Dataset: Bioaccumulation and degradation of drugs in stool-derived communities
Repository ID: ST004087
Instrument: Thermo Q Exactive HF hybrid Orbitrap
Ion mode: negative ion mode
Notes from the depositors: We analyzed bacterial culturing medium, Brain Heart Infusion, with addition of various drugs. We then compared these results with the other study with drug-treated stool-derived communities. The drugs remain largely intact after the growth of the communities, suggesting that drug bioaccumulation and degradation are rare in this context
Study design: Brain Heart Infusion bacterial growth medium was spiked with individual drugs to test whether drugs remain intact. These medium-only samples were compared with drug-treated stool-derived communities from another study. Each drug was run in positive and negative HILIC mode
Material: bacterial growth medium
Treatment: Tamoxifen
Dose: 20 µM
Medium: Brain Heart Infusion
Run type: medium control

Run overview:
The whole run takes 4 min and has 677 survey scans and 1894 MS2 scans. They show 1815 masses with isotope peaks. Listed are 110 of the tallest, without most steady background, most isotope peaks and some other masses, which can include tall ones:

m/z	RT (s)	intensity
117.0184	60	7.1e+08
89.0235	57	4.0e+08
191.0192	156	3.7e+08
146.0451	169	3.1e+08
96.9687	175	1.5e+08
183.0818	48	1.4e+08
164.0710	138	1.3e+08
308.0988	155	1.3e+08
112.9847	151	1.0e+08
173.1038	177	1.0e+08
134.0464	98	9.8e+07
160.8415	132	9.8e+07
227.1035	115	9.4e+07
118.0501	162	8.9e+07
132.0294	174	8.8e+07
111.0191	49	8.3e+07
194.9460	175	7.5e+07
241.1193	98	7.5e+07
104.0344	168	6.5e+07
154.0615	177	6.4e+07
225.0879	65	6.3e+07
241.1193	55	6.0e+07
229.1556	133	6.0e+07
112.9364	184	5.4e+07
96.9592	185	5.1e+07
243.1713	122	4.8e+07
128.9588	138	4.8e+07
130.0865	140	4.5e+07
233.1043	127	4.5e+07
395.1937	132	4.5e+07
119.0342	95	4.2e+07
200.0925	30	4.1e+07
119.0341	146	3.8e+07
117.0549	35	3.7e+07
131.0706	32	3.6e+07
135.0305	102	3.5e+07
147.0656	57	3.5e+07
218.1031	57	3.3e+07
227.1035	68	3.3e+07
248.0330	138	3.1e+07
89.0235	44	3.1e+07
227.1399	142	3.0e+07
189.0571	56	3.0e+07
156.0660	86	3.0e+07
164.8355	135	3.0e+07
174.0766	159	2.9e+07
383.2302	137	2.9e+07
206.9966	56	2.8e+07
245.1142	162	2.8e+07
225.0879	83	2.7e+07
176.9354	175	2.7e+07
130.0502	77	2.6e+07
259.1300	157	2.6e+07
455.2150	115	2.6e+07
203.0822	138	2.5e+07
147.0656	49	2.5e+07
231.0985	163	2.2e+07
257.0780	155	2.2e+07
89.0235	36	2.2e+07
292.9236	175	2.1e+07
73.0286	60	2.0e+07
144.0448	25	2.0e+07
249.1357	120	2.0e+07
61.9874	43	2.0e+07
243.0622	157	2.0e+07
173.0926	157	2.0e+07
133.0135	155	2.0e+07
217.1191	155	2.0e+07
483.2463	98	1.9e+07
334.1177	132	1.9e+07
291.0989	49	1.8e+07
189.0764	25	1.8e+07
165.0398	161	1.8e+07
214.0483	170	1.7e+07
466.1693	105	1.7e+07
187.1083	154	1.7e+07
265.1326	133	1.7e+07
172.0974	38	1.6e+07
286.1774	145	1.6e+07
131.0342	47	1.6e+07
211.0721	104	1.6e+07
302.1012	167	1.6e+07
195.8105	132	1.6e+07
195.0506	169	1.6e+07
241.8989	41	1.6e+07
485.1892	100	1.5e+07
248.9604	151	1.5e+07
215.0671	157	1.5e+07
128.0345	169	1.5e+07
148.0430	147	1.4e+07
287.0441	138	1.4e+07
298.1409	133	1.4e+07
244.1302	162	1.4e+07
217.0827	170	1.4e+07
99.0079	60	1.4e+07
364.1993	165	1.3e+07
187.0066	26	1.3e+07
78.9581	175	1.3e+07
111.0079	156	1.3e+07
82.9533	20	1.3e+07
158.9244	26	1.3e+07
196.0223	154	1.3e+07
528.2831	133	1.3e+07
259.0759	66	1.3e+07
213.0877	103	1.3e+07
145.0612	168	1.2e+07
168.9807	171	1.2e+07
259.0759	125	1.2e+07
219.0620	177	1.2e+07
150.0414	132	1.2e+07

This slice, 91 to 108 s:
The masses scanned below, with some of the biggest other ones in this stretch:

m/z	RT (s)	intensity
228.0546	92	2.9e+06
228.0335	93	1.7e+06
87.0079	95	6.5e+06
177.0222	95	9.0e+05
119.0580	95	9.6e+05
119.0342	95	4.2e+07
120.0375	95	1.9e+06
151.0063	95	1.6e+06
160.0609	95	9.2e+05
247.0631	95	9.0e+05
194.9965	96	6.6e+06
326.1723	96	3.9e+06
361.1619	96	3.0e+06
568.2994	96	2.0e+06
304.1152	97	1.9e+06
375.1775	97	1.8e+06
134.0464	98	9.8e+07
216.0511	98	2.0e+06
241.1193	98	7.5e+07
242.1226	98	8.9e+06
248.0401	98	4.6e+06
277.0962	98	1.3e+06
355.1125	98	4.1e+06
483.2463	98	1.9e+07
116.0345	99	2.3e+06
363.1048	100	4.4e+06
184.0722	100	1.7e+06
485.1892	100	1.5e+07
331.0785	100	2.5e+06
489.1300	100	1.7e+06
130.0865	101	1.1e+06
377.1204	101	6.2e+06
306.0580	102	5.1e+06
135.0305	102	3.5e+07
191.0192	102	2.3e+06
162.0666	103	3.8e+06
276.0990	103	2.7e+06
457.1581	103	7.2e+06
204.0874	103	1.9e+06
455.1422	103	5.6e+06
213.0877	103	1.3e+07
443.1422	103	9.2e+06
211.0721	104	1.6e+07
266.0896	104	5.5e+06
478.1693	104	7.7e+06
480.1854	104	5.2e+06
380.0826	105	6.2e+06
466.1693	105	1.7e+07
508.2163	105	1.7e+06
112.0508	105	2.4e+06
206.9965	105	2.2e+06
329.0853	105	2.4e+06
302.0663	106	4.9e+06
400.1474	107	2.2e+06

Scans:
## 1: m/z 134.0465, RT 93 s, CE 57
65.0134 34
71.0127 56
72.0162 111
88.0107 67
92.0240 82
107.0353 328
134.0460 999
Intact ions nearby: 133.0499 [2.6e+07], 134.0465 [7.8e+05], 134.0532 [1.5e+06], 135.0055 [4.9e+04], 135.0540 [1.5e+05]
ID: Losses from the precursor: HCN to 107.0353. The ion is C5H4N5-. This scan alone may not settle the call. Confidence 0.98. The spectrum may be mixed.

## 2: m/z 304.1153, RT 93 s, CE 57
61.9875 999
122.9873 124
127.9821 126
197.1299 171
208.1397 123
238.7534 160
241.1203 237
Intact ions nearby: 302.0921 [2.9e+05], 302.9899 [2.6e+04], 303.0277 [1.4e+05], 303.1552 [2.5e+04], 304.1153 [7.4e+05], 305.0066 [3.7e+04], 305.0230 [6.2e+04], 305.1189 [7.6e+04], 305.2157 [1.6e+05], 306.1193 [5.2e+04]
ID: Tentative composition C11H18N3O7-. Confidence 0.70.

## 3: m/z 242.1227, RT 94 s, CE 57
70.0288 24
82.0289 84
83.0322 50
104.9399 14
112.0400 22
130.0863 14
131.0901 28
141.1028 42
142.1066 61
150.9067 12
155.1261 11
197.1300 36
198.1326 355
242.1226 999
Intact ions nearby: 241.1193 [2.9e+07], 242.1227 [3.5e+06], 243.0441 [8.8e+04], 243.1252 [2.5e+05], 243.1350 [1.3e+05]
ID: Losses from the precursor: CO2 to 198.1326. The ion is C11H17N2O4-. What was isolated is the M+1 isotope of that ion.

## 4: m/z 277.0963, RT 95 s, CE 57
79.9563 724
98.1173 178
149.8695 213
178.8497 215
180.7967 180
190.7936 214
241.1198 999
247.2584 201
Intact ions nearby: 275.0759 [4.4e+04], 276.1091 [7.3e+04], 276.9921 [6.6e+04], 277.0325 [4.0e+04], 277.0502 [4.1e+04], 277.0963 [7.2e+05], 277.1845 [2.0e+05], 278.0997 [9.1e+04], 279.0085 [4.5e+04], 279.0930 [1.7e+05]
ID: Losses from the precursor: HCl to 241.1198. Tentative composition C11H18ClN2O4-. Another ion of the same compound would help confirm this. Much of the strong signal is not assigned to this ion.

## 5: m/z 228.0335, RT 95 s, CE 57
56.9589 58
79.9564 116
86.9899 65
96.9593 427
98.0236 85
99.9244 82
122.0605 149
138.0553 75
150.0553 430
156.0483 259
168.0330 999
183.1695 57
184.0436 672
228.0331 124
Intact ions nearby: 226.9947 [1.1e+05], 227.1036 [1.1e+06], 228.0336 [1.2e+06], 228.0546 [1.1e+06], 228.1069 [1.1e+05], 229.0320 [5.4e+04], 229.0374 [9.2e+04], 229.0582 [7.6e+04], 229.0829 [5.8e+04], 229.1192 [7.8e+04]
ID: Losses from the precursor: CO2 to 184.0436. Likely formula C9H11NO4S ([M-H]-, ion C9H10NO4S-). Confidence 0.74. The spectrum may be mixed.

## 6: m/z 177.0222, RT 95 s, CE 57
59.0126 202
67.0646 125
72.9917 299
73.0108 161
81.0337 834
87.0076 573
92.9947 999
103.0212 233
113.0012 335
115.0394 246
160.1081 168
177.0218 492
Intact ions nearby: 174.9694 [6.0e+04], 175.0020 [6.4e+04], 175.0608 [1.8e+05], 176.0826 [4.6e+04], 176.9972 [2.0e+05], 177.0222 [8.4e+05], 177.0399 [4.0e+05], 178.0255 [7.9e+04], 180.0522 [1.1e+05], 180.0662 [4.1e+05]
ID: Losses from the precursor: C2H2O3 to 103.0212. Tentative composition C6H9O4S-. Confidence 0.57.

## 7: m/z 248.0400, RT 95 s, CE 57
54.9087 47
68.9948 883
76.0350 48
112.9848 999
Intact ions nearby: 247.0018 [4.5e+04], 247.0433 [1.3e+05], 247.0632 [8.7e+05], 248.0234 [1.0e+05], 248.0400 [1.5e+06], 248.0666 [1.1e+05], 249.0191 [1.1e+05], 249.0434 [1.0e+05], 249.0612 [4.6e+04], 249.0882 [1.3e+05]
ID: Tentatively Adenine, Nc1nc[nH]c2ncnc1-2 (C5H5N5, [M+CF3COO]-). Another ion of the same compound would help confirm this. Confidence 0.61.

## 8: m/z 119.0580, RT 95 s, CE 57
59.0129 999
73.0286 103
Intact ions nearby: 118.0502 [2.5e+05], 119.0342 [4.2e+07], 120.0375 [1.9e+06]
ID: Formula: undetermined. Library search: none. The spectrum may be mixed.

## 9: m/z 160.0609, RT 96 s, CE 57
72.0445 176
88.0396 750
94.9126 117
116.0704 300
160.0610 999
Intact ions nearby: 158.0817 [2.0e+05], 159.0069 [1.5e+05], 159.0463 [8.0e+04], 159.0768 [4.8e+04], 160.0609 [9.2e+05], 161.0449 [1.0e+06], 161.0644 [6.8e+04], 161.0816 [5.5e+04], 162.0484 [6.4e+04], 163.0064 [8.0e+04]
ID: Losses from the precursor: CO2 to 116.0704. Likely 2-(2-hydroxypropanoylamino)propanoic acid, CC(O)C(=O)NC(C)C(=O)O (C6H11NO4, [M-H]-). Confidence 0.73. Class: Carboxylic acids and derivatives.
Candidates for C6H11NO4 [M-H]-, with the chance of each:
2-(2-hydroxypropanoylamino)propanoic acid, CC(O)C(=O)NC(C)C(=O)O (73%)
none of these (27%)

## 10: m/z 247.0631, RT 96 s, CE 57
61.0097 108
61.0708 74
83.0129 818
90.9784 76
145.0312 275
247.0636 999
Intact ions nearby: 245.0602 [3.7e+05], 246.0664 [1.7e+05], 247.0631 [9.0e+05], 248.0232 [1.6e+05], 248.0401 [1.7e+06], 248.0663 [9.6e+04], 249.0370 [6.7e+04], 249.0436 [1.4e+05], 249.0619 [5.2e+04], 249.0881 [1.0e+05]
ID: Tentative formulas, best first: C10H15O5S- 0.39. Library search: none.

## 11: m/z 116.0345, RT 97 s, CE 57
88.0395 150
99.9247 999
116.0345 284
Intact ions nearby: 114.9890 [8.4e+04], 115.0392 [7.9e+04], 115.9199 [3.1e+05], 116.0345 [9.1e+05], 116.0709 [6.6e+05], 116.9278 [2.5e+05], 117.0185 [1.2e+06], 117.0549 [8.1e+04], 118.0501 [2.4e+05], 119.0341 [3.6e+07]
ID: The ion is C4H6NO3-. The spectrum may be mixed.

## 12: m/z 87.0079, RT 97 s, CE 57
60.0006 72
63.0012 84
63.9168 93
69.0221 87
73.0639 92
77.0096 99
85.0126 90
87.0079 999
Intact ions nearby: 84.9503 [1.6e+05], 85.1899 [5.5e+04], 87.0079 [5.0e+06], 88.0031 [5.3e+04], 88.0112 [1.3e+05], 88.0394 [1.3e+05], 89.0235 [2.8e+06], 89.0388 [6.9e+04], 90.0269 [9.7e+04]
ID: The ion is C3H3O3-. May be an in-source fragment.

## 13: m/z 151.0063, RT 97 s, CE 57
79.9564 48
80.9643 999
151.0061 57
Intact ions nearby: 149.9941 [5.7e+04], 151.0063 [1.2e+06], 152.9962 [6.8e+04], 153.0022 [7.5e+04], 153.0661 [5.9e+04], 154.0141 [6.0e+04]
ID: Likely formula C4H8O4S ([M-H]-, ion C4H7O4S-). Confidence 0.87.
Candidates for C4H8O4S [M-H]-, with the chance of each:
C=C(CO)CS(=O)(=O)O (in silico) (10%)
3-oxobutane-1-sulfonic acid, CC(=O)CCS(=O)(=O)O (8%)
none of these (82%)

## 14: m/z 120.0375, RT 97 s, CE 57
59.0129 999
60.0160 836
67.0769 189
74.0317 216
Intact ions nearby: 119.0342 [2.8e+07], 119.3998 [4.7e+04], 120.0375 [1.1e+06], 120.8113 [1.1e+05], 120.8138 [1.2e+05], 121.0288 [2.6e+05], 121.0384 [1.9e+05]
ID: Losses from the precursor: CH2O2 to 74.0317, C2H4O2 to 60.0160. The ion is C4H7O4-. What was isolated is the M+1 isotope of that ion.

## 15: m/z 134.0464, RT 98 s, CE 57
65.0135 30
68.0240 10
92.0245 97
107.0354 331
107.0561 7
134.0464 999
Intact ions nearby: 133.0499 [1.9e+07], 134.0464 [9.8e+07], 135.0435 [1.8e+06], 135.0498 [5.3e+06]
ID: Comes out with scan 7, and the two masses fit one molecule, C5H5N5, as [M+CF3COO]- there and [M-H]- here. Losses from the precursor: HCN to 107.0354. Tentatively Adenine, Nc1nc[nH]c2ncnc1-2 (C5H5N5, [M-H]-). This scan alone may not settle the call. Confidence 0.61.
Candidates for C5H5N5 [M-H]-, with the chance of each:
Adenine, Nc1nc[nH]c2ncnc1-2 (61%)
none of these (39%)

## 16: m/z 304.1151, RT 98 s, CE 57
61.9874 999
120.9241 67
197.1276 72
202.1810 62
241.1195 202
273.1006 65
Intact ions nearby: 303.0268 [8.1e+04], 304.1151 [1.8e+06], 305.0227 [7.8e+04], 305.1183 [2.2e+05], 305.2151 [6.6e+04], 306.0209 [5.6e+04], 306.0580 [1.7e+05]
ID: Appears at about the same time as scan 4, and the two masses fit one molecule, C11H18N2O4, as [M+Cl]- there and [M+NO3]- here. The ion is then C11H18N3O7-.

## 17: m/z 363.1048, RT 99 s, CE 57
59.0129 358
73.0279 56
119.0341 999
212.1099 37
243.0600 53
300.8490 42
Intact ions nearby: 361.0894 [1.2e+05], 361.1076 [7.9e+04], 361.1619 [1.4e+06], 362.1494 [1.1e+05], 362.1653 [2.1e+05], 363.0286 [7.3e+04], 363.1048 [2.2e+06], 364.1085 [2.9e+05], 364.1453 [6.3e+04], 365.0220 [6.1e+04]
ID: Tentative formulas, best first: C13H19N2O10- 0.55. Top candidate: [M-H]- of C13H20N2O10. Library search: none.

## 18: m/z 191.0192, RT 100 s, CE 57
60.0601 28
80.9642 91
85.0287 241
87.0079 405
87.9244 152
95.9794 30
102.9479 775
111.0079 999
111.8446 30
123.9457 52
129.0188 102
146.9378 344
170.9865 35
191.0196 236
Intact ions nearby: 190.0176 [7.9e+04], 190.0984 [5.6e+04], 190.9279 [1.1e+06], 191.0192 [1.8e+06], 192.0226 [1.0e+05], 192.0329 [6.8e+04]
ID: Likely Citric acid, O=C(O)CC(O)(CC(=O)O)C(=O)O (C6H8O7, [M-H]-). Confidence 0.87. Class: Carboxylic acids and derivatives.
Candidates for C6H8O7 [M-H]-, with the chance of each:
Citric acid, O=C(O)CC(O)(CC(=O)O)C(=O)O (87%)
none of these (13%)

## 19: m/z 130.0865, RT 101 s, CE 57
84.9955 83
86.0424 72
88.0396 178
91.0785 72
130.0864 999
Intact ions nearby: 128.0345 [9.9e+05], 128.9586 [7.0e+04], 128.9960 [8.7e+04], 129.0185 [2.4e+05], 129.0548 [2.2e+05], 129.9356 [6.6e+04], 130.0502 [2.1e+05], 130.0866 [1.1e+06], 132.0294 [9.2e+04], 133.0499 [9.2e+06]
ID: Losses from the precursor: C3H6 to 88.0396. Likely formula C6H13NO2 ([M-H]-, ion C6H12NO2-).

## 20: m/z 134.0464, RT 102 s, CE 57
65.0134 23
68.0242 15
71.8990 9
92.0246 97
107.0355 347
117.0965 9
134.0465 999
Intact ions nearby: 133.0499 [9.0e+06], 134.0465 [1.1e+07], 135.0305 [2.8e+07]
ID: Elutes with scan 7, and the two masses fit one molecule, C5H5N5, as [M+CF3COO]- there and [M-H]- here. Losses from the precursor: HCN to 107.0355. Tentatively Adenine, Nc1nc[nH]c2ncnc1-2 (C5H5N5, [M-H]-). This scan alone may not settle the call. Confidence 0.61.
Candidates for C5H5N5 [M-H]-, with the chance of each:
Adenine, Nc1nc[nH]c2ncnc1-2 (61%)
none of these (39%)

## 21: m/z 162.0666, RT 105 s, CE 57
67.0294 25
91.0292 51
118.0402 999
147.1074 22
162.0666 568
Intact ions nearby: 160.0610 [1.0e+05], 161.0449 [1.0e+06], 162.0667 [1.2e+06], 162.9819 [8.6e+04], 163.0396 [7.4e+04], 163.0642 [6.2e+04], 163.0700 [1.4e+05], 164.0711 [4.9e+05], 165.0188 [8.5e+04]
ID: Tentative composition C8H8N3O-. Confidence 0.72.

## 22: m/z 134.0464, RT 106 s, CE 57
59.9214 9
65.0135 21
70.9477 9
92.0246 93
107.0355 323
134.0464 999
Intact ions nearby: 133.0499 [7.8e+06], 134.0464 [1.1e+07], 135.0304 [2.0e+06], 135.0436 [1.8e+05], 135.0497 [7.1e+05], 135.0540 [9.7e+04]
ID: Elutes with scan 7, and the two masses fit one molecule, C5H5N5, as [M+CF3COO]- there and [M-H]- here. Losses from the precursor: HCN to 107.0355. Likely Adenine, Nc1nc[nH]c2ncnc1-2 (C5H5N5, [M-H]-). This scan alone may not settle the call. Confidence 0.88.
Candidates for C5H5N5 [M-H]-, with the chance of each:
Adenine, Nc1nc[nH]c2ncnc1-2 (88%)
none of these (12%)

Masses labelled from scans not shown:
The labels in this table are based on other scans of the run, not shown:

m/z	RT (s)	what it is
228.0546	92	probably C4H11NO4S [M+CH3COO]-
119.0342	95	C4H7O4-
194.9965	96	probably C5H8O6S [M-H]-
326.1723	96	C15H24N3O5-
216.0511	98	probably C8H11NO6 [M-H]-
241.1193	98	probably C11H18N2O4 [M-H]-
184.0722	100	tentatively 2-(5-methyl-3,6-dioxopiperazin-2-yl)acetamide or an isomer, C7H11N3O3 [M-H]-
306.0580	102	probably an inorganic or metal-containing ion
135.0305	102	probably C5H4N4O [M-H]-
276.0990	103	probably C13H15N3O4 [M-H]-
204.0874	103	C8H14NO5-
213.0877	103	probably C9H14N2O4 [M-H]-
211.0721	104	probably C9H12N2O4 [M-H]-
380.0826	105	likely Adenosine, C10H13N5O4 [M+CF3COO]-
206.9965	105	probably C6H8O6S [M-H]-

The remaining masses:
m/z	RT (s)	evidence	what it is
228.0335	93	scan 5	probably C9H11NO4S [M-H]- (the spectrum may be mixed)
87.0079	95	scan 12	probably C3H3O3-
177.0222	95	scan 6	tentatively C6H9O4S-
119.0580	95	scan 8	unlabelled
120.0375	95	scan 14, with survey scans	probably an isotope peak of 119.0342
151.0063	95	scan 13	probably C4H8O4S [M-H]-
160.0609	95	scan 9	likely 2-(2-hydroxypropanoylamino)propanoic acid, C6H11NO4 [M-H]-
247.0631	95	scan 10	unlabelled
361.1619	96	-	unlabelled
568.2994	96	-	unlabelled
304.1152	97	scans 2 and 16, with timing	probably [M+NO3]- of the molecule that gives 241.1193 (C11H18N2O4)
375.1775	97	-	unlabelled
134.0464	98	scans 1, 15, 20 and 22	likely Adenine, C5H5N5 [M-H]-
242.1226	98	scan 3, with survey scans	probably an isotope peak of 241.1193
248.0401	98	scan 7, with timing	probably [M+CF3COO]- of the molecule that gives 134.0464 (likely Adenine)
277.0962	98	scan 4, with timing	probably [M+Cl]- of the molecule that gives 241.1193 (C11H18N2O4)
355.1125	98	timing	probably [M+CF3COO]- of the molecule that gives 241.1193 (C11H18N2O4)
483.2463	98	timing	probably [2M-H]- of the molecule that gives 241.1193 (C11H18N2O4)
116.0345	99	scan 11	probably C4H6NO3- (the spectrum may be mixed)
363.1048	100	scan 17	unlabelled
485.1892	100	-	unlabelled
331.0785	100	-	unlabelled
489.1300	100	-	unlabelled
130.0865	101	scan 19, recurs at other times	probably C6H13NO2 [M-H]- (perhaps background, or a peak's tail)
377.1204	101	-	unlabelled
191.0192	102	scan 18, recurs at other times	likely Citric acid, C6H8O7 [M-H]- (perhaps background, or a peak's tail)
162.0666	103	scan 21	tentatively C8H8N3O-
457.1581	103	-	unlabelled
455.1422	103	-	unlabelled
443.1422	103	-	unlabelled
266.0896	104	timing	probably [M-H]- of the molecule that gives 380.0826 (likely Adenosine)
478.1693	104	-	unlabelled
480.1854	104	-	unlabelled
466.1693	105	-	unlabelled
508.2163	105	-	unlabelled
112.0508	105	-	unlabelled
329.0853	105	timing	probably [M+NO3]- of the molecule that gives 380.0826 (likely Adenosine)
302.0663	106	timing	probably [M+Cl]- of the molecule that gives 380.0826 (likely Adenosine)
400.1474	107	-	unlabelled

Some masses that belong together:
- At 98 s, 2 masses probably come from one molecule, likely Adenine (C5H5N5): 134.0464 [M-H]- and 248.0401 [M+CF3COO]-.
- At 98 s, 5 masses probably come from one molecule, C11H18N2O4: 241.1193 [M-H]-, 277.0962 [M+Cl]-, 304.1152 [M+NO3]-, 355.1125 [M+CF3COO]- and 483.2463 [2M-H]-.
- At 105 s, 4 masses probably come from one molecule, likely Adenosine (C10H13N5O4): 380.0826 [M+CF3COO]-, 266.0896 [M-H]-, 302.0663 [M+Cl]- and 329.0853 [M+NO3]-.